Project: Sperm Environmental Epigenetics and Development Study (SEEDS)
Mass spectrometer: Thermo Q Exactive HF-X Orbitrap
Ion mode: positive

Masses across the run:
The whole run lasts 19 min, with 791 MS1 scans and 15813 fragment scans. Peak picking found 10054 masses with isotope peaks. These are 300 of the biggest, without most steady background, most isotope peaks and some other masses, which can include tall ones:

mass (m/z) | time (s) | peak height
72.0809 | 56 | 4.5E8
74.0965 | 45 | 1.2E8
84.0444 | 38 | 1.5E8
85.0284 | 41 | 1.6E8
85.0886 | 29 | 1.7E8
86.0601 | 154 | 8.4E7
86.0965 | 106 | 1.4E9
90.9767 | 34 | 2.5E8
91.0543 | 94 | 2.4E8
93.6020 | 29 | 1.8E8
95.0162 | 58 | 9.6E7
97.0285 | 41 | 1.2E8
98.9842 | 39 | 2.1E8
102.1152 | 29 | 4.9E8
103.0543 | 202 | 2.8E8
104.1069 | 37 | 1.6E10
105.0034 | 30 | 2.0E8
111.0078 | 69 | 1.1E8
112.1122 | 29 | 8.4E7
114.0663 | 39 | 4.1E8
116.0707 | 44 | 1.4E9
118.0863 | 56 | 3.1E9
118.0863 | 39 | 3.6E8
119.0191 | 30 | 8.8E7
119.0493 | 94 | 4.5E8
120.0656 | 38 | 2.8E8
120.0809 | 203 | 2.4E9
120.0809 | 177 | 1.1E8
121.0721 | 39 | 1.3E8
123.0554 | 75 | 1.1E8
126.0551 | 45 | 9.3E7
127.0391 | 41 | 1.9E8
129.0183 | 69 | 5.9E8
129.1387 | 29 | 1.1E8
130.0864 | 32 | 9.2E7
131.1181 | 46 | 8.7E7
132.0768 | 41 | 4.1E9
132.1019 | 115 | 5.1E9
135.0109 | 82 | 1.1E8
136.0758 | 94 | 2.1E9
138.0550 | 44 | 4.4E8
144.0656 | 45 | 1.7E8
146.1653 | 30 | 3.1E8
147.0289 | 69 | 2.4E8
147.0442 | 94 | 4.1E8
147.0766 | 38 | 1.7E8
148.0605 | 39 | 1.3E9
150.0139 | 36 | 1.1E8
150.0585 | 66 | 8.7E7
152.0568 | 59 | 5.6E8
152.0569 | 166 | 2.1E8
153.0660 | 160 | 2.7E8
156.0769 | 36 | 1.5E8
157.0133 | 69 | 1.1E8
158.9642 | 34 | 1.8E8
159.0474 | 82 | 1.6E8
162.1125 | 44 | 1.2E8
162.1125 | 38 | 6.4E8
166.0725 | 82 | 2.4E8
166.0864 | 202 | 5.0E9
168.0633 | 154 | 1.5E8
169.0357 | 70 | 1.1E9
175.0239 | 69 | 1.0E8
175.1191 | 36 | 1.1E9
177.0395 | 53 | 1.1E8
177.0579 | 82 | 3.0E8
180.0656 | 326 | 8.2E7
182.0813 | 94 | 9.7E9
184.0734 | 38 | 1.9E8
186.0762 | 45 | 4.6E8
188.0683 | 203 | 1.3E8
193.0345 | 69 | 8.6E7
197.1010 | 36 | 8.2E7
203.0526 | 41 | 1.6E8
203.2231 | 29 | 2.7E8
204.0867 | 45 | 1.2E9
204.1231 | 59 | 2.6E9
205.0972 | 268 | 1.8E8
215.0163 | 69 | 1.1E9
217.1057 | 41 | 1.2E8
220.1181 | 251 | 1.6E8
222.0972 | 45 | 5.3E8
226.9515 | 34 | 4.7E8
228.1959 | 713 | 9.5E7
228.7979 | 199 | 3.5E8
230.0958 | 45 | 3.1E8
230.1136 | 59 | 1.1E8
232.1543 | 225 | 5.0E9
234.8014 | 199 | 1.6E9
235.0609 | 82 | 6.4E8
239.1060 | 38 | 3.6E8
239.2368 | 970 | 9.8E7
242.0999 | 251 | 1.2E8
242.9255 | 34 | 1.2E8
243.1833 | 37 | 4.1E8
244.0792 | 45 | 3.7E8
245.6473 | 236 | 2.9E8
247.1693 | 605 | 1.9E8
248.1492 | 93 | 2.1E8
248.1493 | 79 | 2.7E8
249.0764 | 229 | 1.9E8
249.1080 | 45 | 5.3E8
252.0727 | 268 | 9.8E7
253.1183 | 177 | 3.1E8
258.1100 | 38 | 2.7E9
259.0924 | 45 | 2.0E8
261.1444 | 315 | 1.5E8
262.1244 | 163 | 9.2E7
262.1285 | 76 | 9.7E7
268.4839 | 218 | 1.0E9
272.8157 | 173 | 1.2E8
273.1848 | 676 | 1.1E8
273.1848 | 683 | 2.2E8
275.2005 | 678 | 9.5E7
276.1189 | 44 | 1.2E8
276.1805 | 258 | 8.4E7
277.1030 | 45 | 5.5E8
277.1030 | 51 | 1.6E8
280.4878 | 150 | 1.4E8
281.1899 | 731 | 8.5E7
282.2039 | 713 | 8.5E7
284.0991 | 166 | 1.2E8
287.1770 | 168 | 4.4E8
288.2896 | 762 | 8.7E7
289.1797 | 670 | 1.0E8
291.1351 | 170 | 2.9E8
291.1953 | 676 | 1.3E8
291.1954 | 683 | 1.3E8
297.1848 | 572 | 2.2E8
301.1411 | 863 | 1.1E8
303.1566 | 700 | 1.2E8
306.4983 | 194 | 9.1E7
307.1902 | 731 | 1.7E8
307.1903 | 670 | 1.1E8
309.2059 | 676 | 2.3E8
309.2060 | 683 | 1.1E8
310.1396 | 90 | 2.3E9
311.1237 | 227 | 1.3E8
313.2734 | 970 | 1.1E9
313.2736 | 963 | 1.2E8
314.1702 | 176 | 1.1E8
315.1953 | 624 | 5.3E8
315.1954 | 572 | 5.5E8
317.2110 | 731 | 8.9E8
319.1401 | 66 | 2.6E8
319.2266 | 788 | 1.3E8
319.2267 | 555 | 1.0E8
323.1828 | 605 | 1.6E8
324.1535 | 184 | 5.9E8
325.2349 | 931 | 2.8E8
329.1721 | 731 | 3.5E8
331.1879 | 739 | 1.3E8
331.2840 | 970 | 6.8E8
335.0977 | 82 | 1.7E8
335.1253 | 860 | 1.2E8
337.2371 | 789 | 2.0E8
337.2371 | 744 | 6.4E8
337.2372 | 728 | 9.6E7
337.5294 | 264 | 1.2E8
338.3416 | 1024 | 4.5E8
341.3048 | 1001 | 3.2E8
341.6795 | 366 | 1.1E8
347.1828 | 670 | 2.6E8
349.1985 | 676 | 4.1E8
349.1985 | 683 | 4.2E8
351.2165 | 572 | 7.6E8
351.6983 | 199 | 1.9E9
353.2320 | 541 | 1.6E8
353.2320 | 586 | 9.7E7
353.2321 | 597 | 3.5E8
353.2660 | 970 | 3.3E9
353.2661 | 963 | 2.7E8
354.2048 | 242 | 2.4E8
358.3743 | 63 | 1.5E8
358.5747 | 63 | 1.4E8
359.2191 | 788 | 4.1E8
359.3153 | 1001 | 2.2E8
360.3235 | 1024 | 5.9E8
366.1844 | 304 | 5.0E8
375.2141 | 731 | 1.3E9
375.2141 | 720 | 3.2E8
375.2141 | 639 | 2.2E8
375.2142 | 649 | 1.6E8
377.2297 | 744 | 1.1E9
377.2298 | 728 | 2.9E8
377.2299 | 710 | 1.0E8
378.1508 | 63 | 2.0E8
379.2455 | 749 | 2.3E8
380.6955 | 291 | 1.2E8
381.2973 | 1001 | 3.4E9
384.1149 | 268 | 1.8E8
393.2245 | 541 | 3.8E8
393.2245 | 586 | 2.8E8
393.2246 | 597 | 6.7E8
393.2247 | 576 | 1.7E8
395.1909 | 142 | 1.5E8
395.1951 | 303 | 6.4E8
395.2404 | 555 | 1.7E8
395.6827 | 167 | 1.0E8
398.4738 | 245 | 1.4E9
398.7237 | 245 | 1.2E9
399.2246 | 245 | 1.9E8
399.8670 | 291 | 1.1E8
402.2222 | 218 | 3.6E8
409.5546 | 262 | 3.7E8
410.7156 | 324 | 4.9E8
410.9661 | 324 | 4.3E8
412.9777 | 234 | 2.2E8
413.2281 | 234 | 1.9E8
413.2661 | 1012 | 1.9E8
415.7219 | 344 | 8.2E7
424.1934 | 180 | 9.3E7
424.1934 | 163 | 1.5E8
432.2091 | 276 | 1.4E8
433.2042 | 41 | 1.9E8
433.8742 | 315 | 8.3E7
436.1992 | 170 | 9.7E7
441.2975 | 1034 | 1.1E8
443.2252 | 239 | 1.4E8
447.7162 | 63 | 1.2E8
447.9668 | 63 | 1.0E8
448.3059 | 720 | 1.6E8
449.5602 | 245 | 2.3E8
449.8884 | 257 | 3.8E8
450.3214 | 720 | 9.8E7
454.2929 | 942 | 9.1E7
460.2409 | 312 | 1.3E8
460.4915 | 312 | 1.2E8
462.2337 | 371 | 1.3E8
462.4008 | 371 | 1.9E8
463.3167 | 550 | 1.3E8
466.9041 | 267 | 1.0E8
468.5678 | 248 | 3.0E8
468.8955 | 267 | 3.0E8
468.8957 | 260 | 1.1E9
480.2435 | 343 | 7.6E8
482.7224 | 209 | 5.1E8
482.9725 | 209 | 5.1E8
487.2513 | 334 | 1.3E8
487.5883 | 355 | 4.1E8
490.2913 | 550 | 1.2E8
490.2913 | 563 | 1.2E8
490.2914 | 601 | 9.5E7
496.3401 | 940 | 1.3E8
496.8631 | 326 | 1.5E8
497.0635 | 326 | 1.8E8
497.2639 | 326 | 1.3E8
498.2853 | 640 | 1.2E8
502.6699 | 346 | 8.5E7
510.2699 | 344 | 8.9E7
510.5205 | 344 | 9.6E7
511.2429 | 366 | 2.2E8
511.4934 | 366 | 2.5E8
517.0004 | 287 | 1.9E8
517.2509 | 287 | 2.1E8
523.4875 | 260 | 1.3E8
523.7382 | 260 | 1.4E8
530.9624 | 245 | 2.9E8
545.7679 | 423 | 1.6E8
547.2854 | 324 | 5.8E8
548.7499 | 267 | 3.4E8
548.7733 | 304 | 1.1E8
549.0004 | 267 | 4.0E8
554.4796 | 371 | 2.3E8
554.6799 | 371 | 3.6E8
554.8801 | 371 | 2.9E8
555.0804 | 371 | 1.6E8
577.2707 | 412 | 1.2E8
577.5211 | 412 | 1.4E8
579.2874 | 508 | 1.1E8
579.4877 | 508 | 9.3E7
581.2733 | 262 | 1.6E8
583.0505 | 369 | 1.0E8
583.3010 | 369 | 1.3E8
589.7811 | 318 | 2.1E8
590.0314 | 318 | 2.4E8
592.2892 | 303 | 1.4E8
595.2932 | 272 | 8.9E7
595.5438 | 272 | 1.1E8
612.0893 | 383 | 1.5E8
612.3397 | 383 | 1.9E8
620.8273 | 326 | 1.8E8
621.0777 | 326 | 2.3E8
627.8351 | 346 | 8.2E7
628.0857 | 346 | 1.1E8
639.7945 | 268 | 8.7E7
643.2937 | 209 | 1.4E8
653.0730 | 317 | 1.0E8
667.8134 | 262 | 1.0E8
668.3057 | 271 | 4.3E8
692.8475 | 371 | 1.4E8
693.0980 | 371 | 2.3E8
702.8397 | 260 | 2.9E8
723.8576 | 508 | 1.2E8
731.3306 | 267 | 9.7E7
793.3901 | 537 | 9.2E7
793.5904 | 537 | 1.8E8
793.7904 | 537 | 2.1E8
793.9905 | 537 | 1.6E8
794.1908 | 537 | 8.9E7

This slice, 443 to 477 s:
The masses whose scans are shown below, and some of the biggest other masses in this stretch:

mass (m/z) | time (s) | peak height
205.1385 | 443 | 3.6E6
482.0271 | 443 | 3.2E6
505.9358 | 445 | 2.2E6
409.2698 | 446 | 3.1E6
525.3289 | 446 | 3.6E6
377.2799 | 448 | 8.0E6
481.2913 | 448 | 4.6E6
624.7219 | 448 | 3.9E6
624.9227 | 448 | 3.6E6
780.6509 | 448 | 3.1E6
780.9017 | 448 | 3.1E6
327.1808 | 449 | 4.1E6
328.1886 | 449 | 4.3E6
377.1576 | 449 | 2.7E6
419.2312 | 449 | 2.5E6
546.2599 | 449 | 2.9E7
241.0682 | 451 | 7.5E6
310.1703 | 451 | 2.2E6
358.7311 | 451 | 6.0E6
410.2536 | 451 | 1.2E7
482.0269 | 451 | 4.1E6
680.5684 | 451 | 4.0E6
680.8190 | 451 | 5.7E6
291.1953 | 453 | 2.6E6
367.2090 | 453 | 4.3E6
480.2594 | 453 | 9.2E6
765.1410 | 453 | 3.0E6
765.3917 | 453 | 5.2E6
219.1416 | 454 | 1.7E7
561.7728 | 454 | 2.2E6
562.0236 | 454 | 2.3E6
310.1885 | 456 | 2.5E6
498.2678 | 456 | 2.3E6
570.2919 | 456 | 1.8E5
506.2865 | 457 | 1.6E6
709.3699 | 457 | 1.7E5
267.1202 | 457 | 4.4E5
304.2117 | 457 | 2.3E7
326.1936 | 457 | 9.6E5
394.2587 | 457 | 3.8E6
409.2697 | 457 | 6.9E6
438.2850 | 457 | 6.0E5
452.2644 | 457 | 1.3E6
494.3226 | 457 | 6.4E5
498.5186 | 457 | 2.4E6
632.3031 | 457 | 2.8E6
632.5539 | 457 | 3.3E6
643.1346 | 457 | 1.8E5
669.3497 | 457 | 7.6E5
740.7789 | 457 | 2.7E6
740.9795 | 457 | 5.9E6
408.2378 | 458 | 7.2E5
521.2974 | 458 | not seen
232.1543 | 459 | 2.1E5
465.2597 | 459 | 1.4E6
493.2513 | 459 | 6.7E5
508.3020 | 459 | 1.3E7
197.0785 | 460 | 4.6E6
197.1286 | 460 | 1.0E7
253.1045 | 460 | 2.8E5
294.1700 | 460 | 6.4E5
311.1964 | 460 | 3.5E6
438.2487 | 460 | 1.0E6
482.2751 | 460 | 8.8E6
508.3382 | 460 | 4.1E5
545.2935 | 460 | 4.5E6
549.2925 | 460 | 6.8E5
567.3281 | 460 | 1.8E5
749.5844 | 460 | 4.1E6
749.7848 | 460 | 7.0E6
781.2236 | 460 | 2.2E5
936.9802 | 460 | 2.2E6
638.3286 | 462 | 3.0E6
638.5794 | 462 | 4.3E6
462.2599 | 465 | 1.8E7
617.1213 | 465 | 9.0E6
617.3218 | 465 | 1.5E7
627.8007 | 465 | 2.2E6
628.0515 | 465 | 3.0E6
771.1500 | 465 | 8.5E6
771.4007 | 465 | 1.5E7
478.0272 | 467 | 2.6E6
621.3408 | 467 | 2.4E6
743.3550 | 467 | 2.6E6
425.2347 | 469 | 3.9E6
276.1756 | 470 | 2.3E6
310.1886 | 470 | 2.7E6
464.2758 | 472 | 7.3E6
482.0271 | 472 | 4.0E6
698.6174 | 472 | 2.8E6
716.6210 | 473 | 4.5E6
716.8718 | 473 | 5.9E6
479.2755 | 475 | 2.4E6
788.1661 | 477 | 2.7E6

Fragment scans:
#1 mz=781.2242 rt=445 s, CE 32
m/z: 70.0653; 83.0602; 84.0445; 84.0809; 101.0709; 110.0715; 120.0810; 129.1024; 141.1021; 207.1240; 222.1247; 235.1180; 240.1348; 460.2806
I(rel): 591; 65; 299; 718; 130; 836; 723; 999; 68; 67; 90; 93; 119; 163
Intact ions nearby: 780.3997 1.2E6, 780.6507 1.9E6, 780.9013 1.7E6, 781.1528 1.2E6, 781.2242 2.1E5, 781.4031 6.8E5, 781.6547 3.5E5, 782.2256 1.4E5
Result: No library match. Formula: undetermined. Small ions: 141.1021 C7H13N2O+, 129.1024 C6H13N2O+, 120.0810 C8H10N+, 110.0715 C5H8N3+, 101.0709 C4H9N2O+, 84.0809 C5H10N+, 84.0445 C4H6NO+, 83.0602 C4H7N2+, 70.0653 C4H8N+. The spectrum may be mixed.

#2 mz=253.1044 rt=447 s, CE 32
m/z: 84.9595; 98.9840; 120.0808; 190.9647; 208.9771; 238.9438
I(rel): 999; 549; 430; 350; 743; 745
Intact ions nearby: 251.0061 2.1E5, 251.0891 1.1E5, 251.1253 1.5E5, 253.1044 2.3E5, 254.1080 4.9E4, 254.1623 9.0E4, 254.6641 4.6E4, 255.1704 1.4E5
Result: Reads as inorganic or metal-containing ion. (p = 0.80)

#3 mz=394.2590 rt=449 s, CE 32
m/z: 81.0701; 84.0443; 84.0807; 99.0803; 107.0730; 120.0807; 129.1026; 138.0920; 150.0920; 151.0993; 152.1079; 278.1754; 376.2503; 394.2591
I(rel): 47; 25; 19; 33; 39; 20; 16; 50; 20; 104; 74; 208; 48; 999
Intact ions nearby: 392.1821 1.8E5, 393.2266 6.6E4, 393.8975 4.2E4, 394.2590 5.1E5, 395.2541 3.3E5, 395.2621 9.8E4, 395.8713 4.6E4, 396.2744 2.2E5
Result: Ion formula C22H36NO5+; adduct and structure open. (p = 0.99).
Peak assignments:
  394.2591: C22H36NO5+ precursor
  278.1754: C16H24NO3+
  152.1079: C9H14NO+
  151.0993: C9H13NO+•
  150.0920: C9H12NO+
  138.0920: C8H12NO+
  120.0807: C8H10N+
  107.0730: C7H9N+•
  99.0803: C6H11O+
  84.0807: C5H10N+
  84.0443: C4H6NO+
  81.0701: C6H9+

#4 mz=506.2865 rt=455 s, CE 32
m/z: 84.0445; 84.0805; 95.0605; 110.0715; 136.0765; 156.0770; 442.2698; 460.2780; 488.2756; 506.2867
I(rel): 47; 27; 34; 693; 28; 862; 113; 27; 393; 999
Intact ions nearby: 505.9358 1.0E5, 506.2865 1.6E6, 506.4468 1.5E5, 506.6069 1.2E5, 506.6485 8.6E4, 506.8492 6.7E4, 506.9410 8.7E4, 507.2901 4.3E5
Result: Likely formula C26H39N3O7 ([M+H]+, ion C26H40N3O7+). (p = 0.78).
Peak assignments:
  506.2867: C26H40N3O7+ precursor
  488.2756: C26H38N3O6+ loss of H2O
  442.2698: C25H36N3O4+ loss of CH2O2 + H2O
  156.0770: C6H10N3O2+
  110.0715: C5H8N3+
  84.0445: C4H6NO+

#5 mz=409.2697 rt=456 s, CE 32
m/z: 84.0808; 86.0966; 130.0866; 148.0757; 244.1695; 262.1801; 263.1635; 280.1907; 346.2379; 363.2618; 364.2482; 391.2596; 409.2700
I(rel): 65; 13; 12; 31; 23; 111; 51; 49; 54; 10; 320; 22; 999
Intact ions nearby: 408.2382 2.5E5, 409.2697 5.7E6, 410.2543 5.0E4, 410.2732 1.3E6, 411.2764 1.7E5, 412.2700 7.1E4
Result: Ion formula C22H37N2O5+; adduct and structure open. (p = 0.95).
Peak assignments:
  409.2700: C22H37N2O5+ precursor
  391.2596: C22H35N2O4+ loss of H2O
  364.2482: C21H34NO4+ loss of CH3NO
  346.2379: C21H32NO3+ loss of CH5NO2
  280.1907: C16H26NO3+
  262.1801: C16H24NO2+
  244.1695: C16H22NO+
  148.0757: C9H10NO+
  84.0808: C5H10N+

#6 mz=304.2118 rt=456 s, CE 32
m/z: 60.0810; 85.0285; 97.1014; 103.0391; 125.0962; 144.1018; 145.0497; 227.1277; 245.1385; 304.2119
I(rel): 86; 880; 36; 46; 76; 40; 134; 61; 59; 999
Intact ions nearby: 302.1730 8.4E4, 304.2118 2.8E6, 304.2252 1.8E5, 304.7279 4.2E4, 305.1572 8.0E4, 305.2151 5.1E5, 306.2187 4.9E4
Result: CAR 8:0;O, C15H29NO5, [M+H]+; acylcarnitine by its class-specific fragments.
Peak assignments:
  304.2119: C15H30NO5+ precursor
  245.1385: C12H21O5+ loss of C3H9N
  227.1277: C12H19O4+
  145.0497: C6H9O4+
  144.1018: C7H14NO2+
  125.0962: C8H13O+
  103.0391: C4H7O3+
  97.1014: C7H13+
  85.0285: C4H5O2+
  60.0810: C3H10N+

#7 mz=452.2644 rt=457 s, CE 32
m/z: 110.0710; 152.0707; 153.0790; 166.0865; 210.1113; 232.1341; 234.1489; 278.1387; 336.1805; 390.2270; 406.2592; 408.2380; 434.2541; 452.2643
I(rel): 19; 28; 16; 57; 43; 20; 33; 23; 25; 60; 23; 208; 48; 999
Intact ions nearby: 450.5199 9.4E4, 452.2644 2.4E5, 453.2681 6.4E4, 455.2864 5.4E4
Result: Tentative composition C24H38NO7+. (p = 0.81).
Peak assignments:
  452.2643: C24H38NO7+ precursor
  434.2541: C24H36NO6+ loss of H2O
  408.2380: C22H34NO6+ loss of C2H4O
  406.2592: C23H36NO5+ loss of CH2O2
  390.2270: C22H32NO5+ loss of C2H6O2
  336.1805: C18H26NO5+
  278.1387: C15H20NO4+
  234.1489: C14H20NO2+
  232.1341: C14H18NO2+
  166.0865: C9H12NO2+
  152.0707: C8H10NO2+

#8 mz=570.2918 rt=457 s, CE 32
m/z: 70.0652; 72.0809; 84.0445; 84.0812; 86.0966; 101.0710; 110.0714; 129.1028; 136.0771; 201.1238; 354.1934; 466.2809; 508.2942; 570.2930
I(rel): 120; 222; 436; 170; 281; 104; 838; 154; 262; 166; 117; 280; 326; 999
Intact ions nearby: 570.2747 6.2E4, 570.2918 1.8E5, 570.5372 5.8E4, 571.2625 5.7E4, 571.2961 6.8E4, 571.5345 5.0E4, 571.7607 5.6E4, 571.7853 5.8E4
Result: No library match. Candidate ion formulas, none certain: C29H40N5O7+ 0.16. Small ions: 129.1028 C6H13N2O+, 110.0714 C5H8N3+, 101.0710 C4H9N2O+, 86.0966 C5H12N+, 84.0812 C5H10N+, 84.0445 C4H6NO+, 72.0809 C4H10N+, 70.0652 C4H8N+. The spectrum may be mixed.

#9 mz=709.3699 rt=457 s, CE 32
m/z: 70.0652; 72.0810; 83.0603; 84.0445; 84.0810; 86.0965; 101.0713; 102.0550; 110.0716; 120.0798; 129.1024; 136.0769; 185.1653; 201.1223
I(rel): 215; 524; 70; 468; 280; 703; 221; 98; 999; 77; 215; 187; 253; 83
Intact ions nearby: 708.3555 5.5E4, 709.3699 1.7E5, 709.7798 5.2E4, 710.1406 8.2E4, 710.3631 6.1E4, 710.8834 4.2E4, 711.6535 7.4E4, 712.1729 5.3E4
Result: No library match. Formula: undetermined. Small ions: 129.1024 C6H13N2O+, 110.0716 C5H8N3+, 102.0550 C4H8NO2+, 101.0713 C4H9N2O+, 86.0965 C5H12N+, 84.0810 C5H10N+, 84.0445 C4H6NO+, 83.0603 C4H7N2+, 72.0810 C4H10N+, 70.0652 C4H8N+.

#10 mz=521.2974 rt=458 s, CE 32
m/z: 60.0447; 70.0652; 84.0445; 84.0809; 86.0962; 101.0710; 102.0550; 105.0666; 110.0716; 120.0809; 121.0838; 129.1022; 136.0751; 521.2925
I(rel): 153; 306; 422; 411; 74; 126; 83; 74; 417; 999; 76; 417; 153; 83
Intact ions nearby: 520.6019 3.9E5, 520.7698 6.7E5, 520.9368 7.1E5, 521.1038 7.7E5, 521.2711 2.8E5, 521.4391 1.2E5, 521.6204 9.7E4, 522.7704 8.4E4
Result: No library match. Candidate ion formulas, none certain: C26H41N4O7+ 0.24. Small ions: 129.1022 C6H13N2O+, 120.0809 C8H10N+, 110.0716 C5H8N3+, 102.0550 C4H8NO2+, 101.0710 C4H9N2O+, 86.0962 C5H12N+, 84.0809 C5H10N+, 84.0445 C4H6NO+, 70.0652 C4H8N+, 60.0447 C2H6NO+.

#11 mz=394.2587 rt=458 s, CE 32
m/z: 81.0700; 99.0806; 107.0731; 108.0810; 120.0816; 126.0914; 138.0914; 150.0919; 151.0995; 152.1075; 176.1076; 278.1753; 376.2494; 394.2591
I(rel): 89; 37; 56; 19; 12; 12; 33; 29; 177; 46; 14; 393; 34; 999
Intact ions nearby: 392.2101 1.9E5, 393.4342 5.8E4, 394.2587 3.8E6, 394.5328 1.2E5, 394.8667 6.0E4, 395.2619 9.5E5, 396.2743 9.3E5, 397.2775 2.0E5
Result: Ion formula C22H36NO5+; adduct and structure open. (p = 0.99).
Peak assignments:
  394.2591: C22H36NO5+ precursor
  376.2494: C22H34NO4+ loss of H2O
  278.1753: C16H24NO3+
  152.1075: C9H14NO+
  151.0995: C9H13NO+•
  150.0919: C9H12NO+
  138.0914: C8H12NO+
  108.0810: C7H10N+
  107.0731: C7H9N+•
  99.0806: C6H11O+
  81.0700: C6H9+

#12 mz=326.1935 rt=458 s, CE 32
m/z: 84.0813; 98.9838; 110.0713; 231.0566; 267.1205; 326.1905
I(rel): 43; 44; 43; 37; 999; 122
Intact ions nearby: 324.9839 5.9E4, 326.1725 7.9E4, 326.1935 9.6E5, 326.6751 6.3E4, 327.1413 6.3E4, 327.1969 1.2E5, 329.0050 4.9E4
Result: Appears at about the same time as scan 6, and the two masses fit one molecule, C15H29NO5, as [M+H]+ there and [M+Na]+ here. A weak lead: CAR 8:0;O, C15H29NO5, [M+Na]+. (p = 0.52).
Peak assignments:
  326.1905: C15H29NNaO5+ precursor
  267.1205: C12H20NaO5+ loss of C3H9N
  84.0813: C5H10N+

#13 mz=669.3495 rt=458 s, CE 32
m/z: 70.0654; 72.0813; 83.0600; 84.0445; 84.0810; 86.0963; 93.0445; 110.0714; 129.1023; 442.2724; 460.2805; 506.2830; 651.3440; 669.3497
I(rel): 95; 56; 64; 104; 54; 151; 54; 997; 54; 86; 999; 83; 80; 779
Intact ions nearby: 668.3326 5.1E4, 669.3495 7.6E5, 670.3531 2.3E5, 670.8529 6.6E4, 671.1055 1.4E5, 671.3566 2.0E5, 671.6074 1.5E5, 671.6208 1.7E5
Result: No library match. Candidate ion formulas, none certain: C35H49N4O9+ 0.22. Small ions: 129.1023 C6H13N2O+, 110.0714 C5H8N3+, 93.0445 C5H5N2+, 86.0963 C5H12N+, 84.0810 C5H10N+, 84.0445 C4H6NO+, 83.0600 C4H7N2+, 72.0813 C4H10N+, 70.0654 C4H8N+.

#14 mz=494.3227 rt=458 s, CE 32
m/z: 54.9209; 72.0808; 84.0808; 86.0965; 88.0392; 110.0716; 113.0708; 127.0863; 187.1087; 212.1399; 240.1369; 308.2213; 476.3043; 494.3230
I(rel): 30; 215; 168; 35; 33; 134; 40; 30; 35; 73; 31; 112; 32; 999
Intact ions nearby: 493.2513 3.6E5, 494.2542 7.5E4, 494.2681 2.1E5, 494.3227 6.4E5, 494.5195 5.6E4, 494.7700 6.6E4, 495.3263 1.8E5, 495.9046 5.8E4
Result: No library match. Candidate ion formulas, none certain: C26H44N3O6+ 0.43. Small ions: 127.0863 C6H11N2O+, 113.0708 C5H9N2O+, 110.0716 C5H8N3+, 88.0392 C3H6NO2+, 86.0965 C5H12N+, 84.0808 C5H10N+, 72.0808 C4H10N+.

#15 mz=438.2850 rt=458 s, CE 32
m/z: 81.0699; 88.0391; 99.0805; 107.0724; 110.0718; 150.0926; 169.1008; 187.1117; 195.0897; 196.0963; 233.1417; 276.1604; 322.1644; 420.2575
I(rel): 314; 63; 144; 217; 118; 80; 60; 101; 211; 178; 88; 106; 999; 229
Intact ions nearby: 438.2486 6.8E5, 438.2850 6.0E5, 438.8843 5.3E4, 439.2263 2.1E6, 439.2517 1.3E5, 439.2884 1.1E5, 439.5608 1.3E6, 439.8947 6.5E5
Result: Tentative composition C24H40NO6+. A better scan would help confirm this. (p = 0.69) The spectrum may be mixed.
Peak assignments:
  322.1644: C17H24NO5+
  276.1604: C16H22NO3+
  196.0963: C10H14NO3+
  195.0897: C10H13NO3+•
  187.1117: C13H15O+
  169.1008: C13H13+
  107.0724: C7H9N+•
  99.0805: C6H11O+
  88.0391: C3H6NO2+
  81.0699: C6H9+

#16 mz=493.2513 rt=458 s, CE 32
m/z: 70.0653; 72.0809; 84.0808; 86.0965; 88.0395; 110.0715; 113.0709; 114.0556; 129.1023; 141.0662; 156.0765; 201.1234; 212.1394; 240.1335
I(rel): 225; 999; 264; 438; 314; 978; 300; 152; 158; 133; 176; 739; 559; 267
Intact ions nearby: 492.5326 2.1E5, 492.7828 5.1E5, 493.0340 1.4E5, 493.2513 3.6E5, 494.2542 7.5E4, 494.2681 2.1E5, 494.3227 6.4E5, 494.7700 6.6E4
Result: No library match. Formula: undetermined. Small ions: 156.0765 C6H10N3O2+, 141.0662 C6H9N2O2+, 129.1023 C6H13N2O+, 114.0556 C5H8NO2+, 113.0709 C5H9N2O+, 110.0715 C5H8N3+, 88.0395 C3H6NO2+, 86.0965 C5H12N+, 84.0808 C5H10N+, 72.0809 C4H10N+, 70.0653 C4H8N+. The spectrum may be mixed.

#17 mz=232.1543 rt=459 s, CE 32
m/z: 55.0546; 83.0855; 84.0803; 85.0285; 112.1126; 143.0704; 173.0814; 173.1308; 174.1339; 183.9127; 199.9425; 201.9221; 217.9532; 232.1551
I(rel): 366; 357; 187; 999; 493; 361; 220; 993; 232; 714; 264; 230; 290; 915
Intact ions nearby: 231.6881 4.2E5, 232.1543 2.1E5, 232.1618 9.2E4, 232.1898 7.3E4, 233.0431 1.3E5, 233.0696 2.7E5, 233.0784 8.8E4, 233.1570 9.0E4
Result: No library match. Formula: undetermined. Small ions: 173.0814 C8H13O4+, 143.0704 C7H11O3+, 112.1126 C7H14N+, 85.0285 C4H5O2+, 83.0855 C6H11+, 55.0546 C4H7+. The spectrum may be mixed.

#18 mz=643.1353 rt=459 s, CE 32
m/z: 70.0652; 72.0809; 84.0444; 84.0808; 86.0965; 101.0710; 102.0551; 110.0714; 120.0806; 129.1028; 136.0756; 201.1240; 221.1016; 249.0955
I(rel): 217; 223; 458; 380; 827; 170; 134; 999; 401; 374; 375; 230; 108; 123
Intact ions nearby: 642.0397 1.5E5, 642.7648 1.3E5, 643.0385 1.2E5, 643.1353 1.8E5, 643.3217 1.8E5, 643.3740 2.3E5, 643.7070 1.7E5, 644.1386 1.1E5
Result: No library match. Formula: undetermined. Small ions: 136.0756 C8H10NO+, 129.1028 C6H13N2O+, 120.0806 C8H10N+, 110.0714 C5H8N3+, 102.0551 C4H8NO2+, 101.0710 C4H9N2O+, 86.0965 C5H12N+, 84.0808 C5H10N+, 84.0444 C4H6NO+, 72.0809 C4H10N+, 70.0652 C4H8N+. The spectrum may be mixed.

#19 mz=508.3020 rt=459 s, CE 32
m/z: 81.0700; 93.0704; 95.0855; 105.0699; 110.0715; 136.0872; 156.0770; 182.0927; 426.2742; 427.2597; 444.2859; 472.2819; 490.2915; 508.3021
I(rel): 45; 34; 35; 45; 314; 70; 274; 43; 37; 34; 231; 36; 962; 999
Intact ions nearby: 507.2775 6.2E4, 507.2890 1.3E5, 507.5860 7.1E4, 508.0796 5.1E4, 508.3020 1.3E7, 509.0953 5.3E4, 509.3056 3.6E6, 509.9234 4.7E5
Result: Likely formula C26H41N3O7 ([M+H]+, ion C26H42N3O7+). (p = 0.80).
Peak assignments:
  508.3021: C26H42N3O7+ precursor
  490.2915: C26H40N3O6+ loss of H2O
  444.2859: C25H38N3O4+ loss of CH2O2 + H2O
  182.0927: C8H12N3O2+
  156.0770: C6H10N3O2+
  136.0872: C7H10N3+
  110.0715: C5H8N3+
  105.0699: C8H9+
  81.0700: C6H9+

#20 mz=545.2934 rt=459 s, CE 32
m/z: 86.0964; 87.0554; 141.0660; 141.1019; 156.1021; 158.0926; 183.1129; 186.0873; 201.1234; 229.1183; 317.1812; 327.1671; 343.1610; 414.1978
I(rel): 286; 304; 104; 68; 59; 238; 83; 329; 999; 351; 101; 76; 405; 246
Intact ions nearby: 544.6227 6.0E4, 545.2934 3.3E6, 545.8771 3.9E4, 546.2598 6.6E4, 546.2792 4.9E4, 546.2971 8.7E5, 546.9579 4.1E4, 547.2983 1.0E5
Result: Likely formula C23H40N6O9 ([M+H]+, ion C23H41N6O9+). (p = 0.99).
Peak assignments:
  414.1978: C17H28N5O7+
  343.1610: C14H23N4O6+
  327.1671: C14H23N4O5+
  317.1812: C13H25N4O5+
  229.1183: C10H17N2O4+
  201.1234: C9H17N2O3+
  186.0873: C7H12N3O3+
  183.1129: C9H15N2O2+
  158.0926: C6H12N3O2+
  156.1021: C8H14NO2+
  141.1019: C7H13N2O+
  141.0660: C6H9N2O2+
  87.0554: C3H7N2O+
  86.0964: C5H12N+

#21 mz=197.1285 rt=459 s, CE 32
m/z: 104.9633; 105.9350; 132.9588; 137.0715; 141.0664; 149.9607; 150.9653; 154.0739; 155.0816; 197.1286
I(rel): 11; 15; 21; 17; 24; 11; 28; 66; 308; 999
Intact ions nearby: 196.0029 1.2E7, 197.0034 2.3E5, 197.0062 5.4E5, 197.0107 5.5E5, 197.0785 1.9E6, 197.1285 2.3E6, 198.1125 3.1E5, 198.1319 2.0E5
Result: Likely formula C10H16N2O2 ([M+H]+, ion C10H17N2O2+). (p = 0.89) The spectrum may be mixed.
Peak assignments:
  197.1286: C10H17N2O2+ precursor
  155.0816: C7H11N2O2+ loss of C3H6
  154.0739: C7H10N2O2+•
  141.0664: C6H9N2O2+ loss of C4H8
  137.0715: C7H9N2O+ loss of C3H8O

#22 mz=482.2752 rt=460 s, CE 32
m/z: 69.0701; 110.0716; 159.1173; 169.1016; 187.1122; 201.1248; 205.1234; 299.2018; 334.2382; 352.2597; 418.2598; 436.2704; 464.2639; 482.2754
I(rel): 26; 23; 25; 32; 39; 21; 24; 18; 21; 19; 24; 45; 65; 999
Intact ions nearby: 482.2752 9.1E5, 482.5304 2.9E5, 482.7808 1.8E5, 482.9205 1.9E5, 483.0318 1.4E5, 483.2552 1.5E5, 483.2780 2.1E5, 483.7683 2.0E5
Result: Likely formula C25H39NO8 ([M+H]+, ion C25H40NO8+). (p = 0.84).
Peak assignments:
  482.2754: C25H40NO8+ precursor
  464.2639: C25H38NO7+ loss of H2O
  436.2704: C24H38NO6+ loss of CH2O2
  418.2598: C24H36NO5+ loss of CH2O2 + H2O
  334.2382: C20H32NO3+
  299.2018: C20H27O2+
  205.1234: C13H17O2+
  187.1122: C13H15O+
  169.1016: C13H13+
  159.1173: C12H15+
  69.0701: C5H9+

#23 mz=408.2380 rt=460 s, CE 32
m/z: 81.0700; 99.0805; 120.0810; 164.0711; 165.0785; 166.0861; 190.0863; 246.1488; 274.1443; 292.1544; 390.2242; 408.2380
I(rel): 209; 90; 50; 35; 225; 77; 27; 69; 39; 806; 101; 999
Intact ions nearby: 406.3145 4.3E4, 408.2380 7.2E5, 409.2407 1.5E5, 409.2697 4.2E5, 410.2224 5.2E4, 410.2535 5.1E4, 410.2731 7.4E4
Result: Ion formula C22H34NO6+; adduct and structure open. (p = 0.99).
Peak assignments:
  408.2380: C22H34NO6+ precursor
  292.1544: C16H22NO4+
  274.1443: C16H20NO3+
  246.1488: C15H20NO2+
  166.0861: C9H12NO2+
  165.0785: C9H11NO2+•
  164.0711: C9H10NO2+
  120.0810: C8H10N+
  99.0805: C6H11O+
  81.0700: C6H9+

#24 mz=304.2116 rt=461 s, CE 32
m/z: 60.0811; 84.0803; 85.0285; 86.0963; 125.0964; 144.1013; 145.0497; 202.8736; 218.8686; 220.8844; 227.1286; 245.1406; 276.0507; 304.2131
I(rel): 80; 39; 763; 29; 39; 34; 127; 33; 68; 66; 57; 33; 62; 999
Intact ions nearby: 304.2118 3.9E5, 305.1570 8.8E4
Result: acylcarnitine; CAR 8:0;O; C15H29NO5; [M+H]+.
Peak assignments:
  304.2131: C15H30NO5+ precursor
  227.1286: C12H19O4+
  145.0497: C6H9O4+
  144.1013: C7H14NO2+
  125.0964: C8H13O+
  85.0285: C4H5O2+
  84.0803: C5H10N+
  60.0811: C3H10N+

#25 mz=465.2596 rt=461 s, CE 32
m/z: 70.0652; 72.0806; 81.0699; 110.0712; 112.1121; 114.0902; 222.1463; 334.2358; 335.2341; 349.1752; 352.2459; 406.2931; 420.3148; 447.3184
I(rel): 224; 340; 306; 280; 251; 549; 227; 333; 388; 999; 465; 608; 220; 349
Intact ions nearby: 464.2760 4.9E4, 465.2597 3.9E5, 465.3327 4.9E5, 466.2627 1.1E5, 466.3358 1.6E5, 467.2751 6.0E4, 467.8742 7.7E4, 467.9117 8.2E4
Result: Tentative composition C24H37N2O7+. (p = 0.55) The spectrum may be mixed.
Chance of each structure for C24H33NO7 [M+NH4]+:
  COc1c(C)c2c(c(OC)c1CC=C(C)CCC(=O)OCCN1CCOCC1)C(=O)OC2 (0.12)
  none of these (0.88)
Peak assignments:
  349.1752: C18H25N2O5+
  335.2341: C19H31N2O3+
  112.1121: C7H14N+
  81.0699: C6H9+
  72.0806: C4H10N+
  70.0652: C4H8N+

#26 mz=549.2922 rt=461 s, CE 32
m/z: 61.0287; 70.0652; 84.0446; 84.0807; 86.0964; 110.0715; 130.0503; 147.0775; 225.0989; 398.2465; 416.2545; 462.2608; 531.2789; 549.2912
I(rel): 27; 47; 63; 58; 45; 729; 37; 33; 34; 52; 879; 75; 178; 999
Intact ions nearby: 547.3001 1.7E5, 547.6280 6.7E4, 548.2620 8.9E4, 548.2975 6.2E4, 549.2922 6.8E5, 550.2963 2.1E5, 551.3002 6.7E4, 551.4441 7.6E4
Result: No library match. Candidate ion formulas, none certain: C27H41N4O8+ 0.76. If right, neutral C27H40N4O8, [M+H]+. If C27H41N4O8+: assigned ions: 462.2608 C24H36N3O6+, 416.2545 C23H34N3O4+, 130.0503 C5H8NO3+, 110.0715 C5H8N3+, 86.0964 C5H12N+, 84.0807 C5H10N+, 84.0446 C4H6NO+, 70.0652 C4H8N+.

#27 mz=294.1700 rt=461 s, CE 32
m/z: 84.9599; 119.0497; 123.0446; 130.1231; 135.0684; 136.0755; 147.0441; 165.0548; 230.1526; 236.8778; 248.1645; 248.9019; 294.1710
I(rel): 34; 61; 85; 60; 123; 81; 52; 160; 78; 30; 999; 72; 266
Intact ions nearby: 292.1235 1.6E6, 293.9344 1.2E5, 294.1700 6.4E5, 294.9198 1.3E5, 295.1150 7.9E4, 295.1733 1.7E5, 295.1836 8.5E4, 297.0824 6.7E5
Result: Ion formula C16H24NO4+; adduct and structure open. (p = 1.00). Likely class: Carboxylic acids and derivatives.
Peak assignments:
  294.1710: C16H24NO4+ precursor
  248.1645: C15H22NO2+ loss of CH2O2
  165.0548: C9H9O3+
  147.0441: C9H7O2+
  136.0755: C8H10NO+
  135.0684: C8H9NO+•
  130.1231: C7H16NO+
  123.0446: C7H7O2+
  119.0497: C8H7O+

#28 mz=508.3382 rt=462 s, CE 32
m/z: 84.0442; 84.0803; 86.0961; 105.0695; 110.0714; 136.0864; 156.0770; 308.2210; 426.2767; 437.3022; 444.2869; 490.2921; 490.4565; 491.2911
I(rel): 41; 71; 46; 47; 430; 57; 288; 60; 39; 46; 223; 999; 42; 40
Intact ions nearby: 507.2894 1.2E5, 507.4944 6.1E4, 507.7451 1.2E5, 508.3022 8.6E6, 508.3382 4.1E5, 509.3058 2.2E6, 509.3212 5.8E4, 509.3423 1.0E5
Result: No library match. Formula: undetermined. Small ions: 156.0770 C6H10N3O2+, 110.0714 C5H8N3+, 84.0803 C5H10N+. The spectrum may be mixed.

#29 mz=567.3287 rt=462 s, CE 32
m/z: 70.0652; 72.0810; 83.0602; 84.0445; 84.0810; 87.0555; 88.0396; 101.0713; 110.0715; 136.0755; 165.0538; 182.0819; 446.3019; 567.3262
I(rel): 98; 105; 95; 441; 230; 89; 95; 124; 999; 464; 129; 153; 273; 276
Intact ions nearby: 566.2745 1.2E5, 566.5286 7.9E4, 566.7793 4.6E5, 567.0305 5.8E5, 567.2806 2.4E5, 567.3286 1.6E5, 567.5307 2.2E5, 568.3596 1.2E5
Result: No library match. Candidate ion formulas, none certain: C30H43N6O5+ 0.09. Small ions: 136.0755 C8H10NO+, 110.0715 C5H8N3+, 101.0713 C4H9N2O+, 88.0396 C3H6NO2+, 87.0555 C3H7N2O+, 84.0810 C5H10N+, 84.0445 C4H6NO+, 83.0602 C4H7N2+, 72.0810 C4H10N+, 70.0652 C4H8N+. The spectrum may be mixed.

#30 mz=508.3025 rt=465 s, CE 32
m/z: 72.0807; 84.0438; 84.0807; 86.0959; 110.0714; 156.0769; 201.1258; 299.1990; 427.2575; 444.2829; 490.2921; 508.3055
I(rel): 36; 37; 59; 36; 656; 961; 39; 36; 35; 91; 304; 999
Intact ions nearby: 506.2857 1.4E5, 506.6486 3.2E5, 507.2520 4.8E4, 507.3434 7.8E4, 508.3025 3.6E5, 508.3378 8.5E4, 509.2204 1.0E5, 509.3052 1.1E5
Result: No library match. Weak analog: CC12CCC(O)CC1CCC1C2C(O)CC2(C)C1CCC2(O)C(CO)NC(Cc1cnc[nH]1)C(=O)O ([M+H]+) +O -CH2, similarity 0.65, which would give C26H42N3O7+. Candidate ion formulas, none certain: C26H42N3O7+ 0.57. If right, neutral C26H41N3O7, [M+H]+. If C26H42N3O7+: fragment formulas: 490.2921 C26H40N3O6+, 156.0769 C6H10N3O2+, 110.0714 C5H8N3+, 84.0807 C5H10N+. Mass differences fit H2O to 490.2921.

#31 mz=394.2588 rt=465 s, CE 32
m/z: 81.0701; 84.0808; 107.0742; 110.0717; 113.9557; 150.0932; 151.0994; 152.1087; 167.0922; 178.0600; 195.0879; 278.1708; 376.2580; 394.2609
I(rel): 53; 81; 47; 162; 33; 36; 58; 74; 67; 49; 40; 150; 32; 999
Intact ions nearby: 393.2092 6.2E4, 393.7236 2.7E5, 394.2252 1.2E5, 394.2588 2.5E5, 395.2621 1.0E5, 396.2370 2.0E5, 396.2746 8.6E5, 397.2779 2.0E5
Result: Ion formula C22H36NO5+; adduct and structure open. A better scan would help confirm this. The spectrum may be mixed.

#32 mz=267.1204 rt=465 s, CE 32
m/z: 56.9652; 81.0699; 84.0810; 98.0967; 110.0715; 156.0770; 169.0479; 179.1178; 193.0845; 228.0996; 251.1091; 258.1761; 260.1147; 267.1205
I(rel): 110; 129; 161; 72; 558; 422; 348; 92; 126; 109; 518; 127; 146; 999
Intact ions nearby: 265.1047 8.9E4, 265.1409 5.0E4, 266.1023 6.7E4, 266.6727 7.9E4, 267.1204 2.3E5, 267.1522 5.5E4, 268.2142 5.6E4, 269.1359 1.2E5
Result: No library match. Formula: undetermined. Small ions: 156.0770 C6H10N3O2+, 110.0715 C5H8N3+, 98.0967 C6H12N+, 84.0810 C5H10N+, 81.0699 C6H9+.

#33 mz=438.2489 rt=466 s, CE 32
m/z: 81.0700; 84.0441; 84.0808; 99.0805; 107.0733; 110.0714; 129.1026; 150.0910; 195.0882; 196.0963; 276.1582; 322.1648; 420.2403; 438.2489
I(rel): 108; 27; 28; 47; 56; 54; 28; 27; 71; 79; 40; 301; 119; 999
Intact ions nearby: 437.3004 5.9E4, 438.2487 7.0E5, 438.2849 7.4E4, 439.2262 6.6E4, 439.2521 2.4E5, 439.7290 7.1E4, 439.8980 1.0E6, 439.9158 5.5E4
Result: Tentative composition C23H36NO7+. (p = 0.51).
Peak assignments:
  438.2489: C23H36NO7+ precursor
  322.1648: C17H24NO5+
  196.0963: C10H14NO3+
  150.0910: C9H12NO+
  107.0733: C7H9N+•
  99.0805: C6H11O+
  84.0808: C5H10N+
  84.0441: C4H6NO+
  81.0700: C6H9+

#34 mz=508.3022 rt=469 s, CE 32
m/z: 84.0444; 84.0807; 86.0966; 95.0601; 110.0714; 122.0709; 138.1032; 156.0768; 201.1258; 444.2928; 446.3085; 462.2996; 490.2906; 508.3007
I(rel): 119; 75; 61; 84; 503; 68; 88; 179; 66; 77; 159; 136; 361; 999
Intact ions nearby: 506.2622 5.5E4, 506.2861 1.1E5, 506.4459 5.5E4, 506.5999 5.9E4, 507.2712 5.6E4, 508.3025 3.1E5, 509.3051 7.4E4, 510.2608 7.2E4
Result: Likely formula C26H41N3O7 ([M+H]+, ion C26H42N3O7+). (p = 0.75).
Chance of each structure for C26H41N3O7 [M+H]+:
  CCCCCC(O)C=CC1C(O)CC(=O)C1CCCCC(O)CC(=O)NC(Cc1cnc[nH]1)C(=O)O (in silico) (0.11)
  none of these (0.89)
Peak assignments:
  508.3007: C26H42N3O7+ precursor
  490.2906: C26H40N3O6+ loss of H2O
  201.1258: C12H15N3+•
  156.0768: C6H10N3O2+
  138.1032: C7H12N3+
  122.0709: C6H8N3+
  110.0714: C5H8N3+
  95.0601: C5H7N2+
  86.0966: C5H12N+
  84.0807: C5H10N+
  84.0444: C4H6NO+

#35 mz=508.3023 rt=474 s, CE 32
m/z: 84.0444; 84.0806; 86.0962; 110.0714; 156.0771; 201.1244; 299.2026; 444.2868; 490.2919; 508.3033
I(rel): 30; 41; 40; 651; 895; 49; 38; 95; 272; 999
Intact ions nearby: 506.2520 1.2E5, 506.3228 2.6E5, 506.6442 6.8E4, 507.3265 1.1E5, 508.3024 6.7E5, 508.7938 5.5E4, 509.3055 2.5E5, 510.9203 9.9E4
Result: Tentative composition C26H42N3O7+. (p = 0.75).
Peak assignments:
  508.3033: C26H42N3O7+ precursor
  490.2919: C26H40N3O6+ loss of H2O
  444.2868: C25H38N3O4+ loss of CH2O2 + H2O
  201.1244: C9H17N2O3+
  156.0771: C6H10N3O2+
  110.0714: C5H8N3+
  86.0962: C5H12N+
  84.0806: C5H10N+

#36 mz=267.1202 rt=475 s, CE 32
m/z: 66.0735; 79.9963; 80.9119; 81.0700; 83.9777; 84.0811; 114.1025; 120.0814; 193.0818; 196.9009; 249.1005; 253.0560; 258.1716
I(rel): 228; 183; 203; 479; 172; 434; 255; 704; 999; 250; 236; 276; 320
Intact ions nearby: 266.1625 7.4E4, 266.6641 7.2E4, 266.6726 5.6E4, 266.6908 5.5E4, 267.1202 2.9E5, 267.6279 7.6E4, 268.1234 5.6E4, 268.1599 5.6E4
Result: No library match. Formula: undetermined. Small ions: 114.1025 C5H12N3+, 84.0811 C5H10N+, 81.0700 C6H9+. The spectrum may be mixed.

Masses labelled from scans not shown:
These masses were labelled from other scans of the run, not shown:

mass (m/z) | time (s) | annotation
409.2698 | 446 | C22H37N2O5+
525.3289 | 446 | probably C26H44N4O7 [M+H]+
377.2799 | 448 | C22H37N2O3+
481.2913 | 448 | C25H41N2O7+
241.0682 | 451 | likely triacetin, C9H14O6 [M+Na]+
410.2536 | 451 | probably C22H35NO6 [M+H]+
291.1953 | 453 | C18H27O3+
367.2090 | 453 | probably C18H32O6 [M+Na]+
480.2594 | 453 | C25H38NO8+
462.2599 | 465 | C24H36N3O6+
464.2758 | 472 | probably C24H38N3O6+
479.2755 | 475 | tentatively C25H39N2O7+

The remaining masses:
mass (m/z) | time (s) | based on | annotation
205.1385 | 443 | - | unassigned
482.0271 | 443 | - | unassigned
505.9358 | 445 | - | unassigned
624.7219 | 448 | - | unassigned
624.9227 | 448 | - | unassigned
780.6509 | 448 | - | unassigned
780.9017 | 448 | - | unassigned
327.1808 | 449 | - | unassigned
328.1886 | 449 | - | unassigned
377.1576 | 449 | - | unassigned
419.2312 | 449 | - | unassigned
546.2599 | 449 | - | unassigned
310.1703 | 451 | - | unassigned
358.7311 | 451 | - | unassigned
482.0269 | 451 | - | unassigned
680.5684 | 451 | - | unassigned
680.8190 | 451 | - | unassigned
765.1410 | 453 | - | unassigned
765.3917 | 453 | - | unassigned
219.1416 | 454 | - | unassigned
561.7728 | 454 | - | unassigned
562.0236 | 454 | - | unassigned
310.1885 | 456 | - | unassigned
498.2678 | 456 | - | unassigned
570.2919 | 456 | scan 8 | unassigned
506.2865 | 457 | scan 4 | probably C26H39N3O7 [M+H]+
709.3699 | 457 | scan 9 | unassigned
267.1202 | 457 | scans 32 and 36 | unassigned
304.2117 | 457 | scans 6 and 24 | CAR 8:0;O, C15H29NO5 [M+H]+
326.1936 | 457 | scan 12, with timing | probably [M+Na]+ of the molecule that gives 304.2117 (CAR 8:0;O)
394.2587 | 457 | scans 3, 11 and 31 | C22H36NO5+
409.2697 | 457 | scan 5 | C22H37N2O5+
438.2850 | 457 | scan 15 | tentatively C24H40NO6+ (the spectrum may be mixed)
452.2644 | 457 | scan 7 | tentatively C24H38NO7+
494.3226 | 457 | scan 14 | unassigned
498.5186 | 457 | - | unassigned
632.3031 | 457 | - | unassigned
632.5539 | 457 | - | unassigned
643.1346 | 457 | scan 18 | unassigned
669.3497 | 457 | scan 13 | unassigned
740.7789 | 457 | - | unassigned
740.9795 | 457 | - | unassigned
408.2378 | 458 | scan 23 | C22H34NO6+
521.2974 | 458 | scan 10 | unassigned
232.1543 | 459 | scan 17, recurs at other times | unassigned (perhaps background, or a peak's tail)
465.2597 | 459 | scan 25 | tentatively C24H37N2O7+ (the spectrum may be mixed)
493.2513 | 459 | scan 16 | unassigned
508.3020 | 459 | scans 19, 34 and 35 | probably C26H41N3O7 [M+H]+
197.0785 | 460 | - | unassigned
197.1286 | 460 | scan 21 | probably C10H16N2O2 [M+H]+ (the spectrum may be mixed)
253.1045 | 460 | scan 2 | probably an inorganic or metal-containing ion
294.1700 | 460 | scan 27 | C16H24NO4+
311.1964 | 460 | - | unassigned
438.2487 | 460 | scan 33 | tentatively C23H36NO7+
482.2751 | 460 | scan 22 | probably C25H39NO8 [M+H]+
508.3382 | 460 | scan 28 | unassigned
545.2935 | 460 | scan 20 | probably C23H40N6O9 [M+H]+
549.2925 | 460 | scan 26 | unassigned
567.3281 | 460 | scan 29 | unassigned
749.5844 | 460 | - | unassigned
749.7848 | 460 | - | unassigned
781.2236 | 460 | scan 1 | unassigned
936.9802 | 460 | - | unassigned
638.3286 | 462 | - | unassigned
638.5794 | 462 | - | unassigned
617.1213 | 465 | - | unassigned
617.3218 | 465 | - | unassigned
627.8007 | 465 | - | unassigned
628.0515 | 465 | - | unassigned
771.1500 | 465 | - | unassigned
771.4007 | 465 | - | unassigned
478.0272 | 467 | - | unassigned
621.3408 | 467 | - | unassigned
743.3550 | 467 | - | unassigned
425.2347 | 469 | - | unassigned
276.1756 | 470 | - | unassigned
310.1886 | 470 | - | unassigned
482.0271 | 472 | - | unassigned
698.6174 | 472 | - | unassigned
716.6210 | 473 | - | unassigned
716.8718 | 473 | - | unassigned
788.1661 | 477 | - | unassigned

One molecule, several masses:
- At 457 s, 2 masses probably come from one molecule, CAR 8:0;O (C15H29NO5): 304.2117 [M+H]+ and 326.1936 [M+Na]+.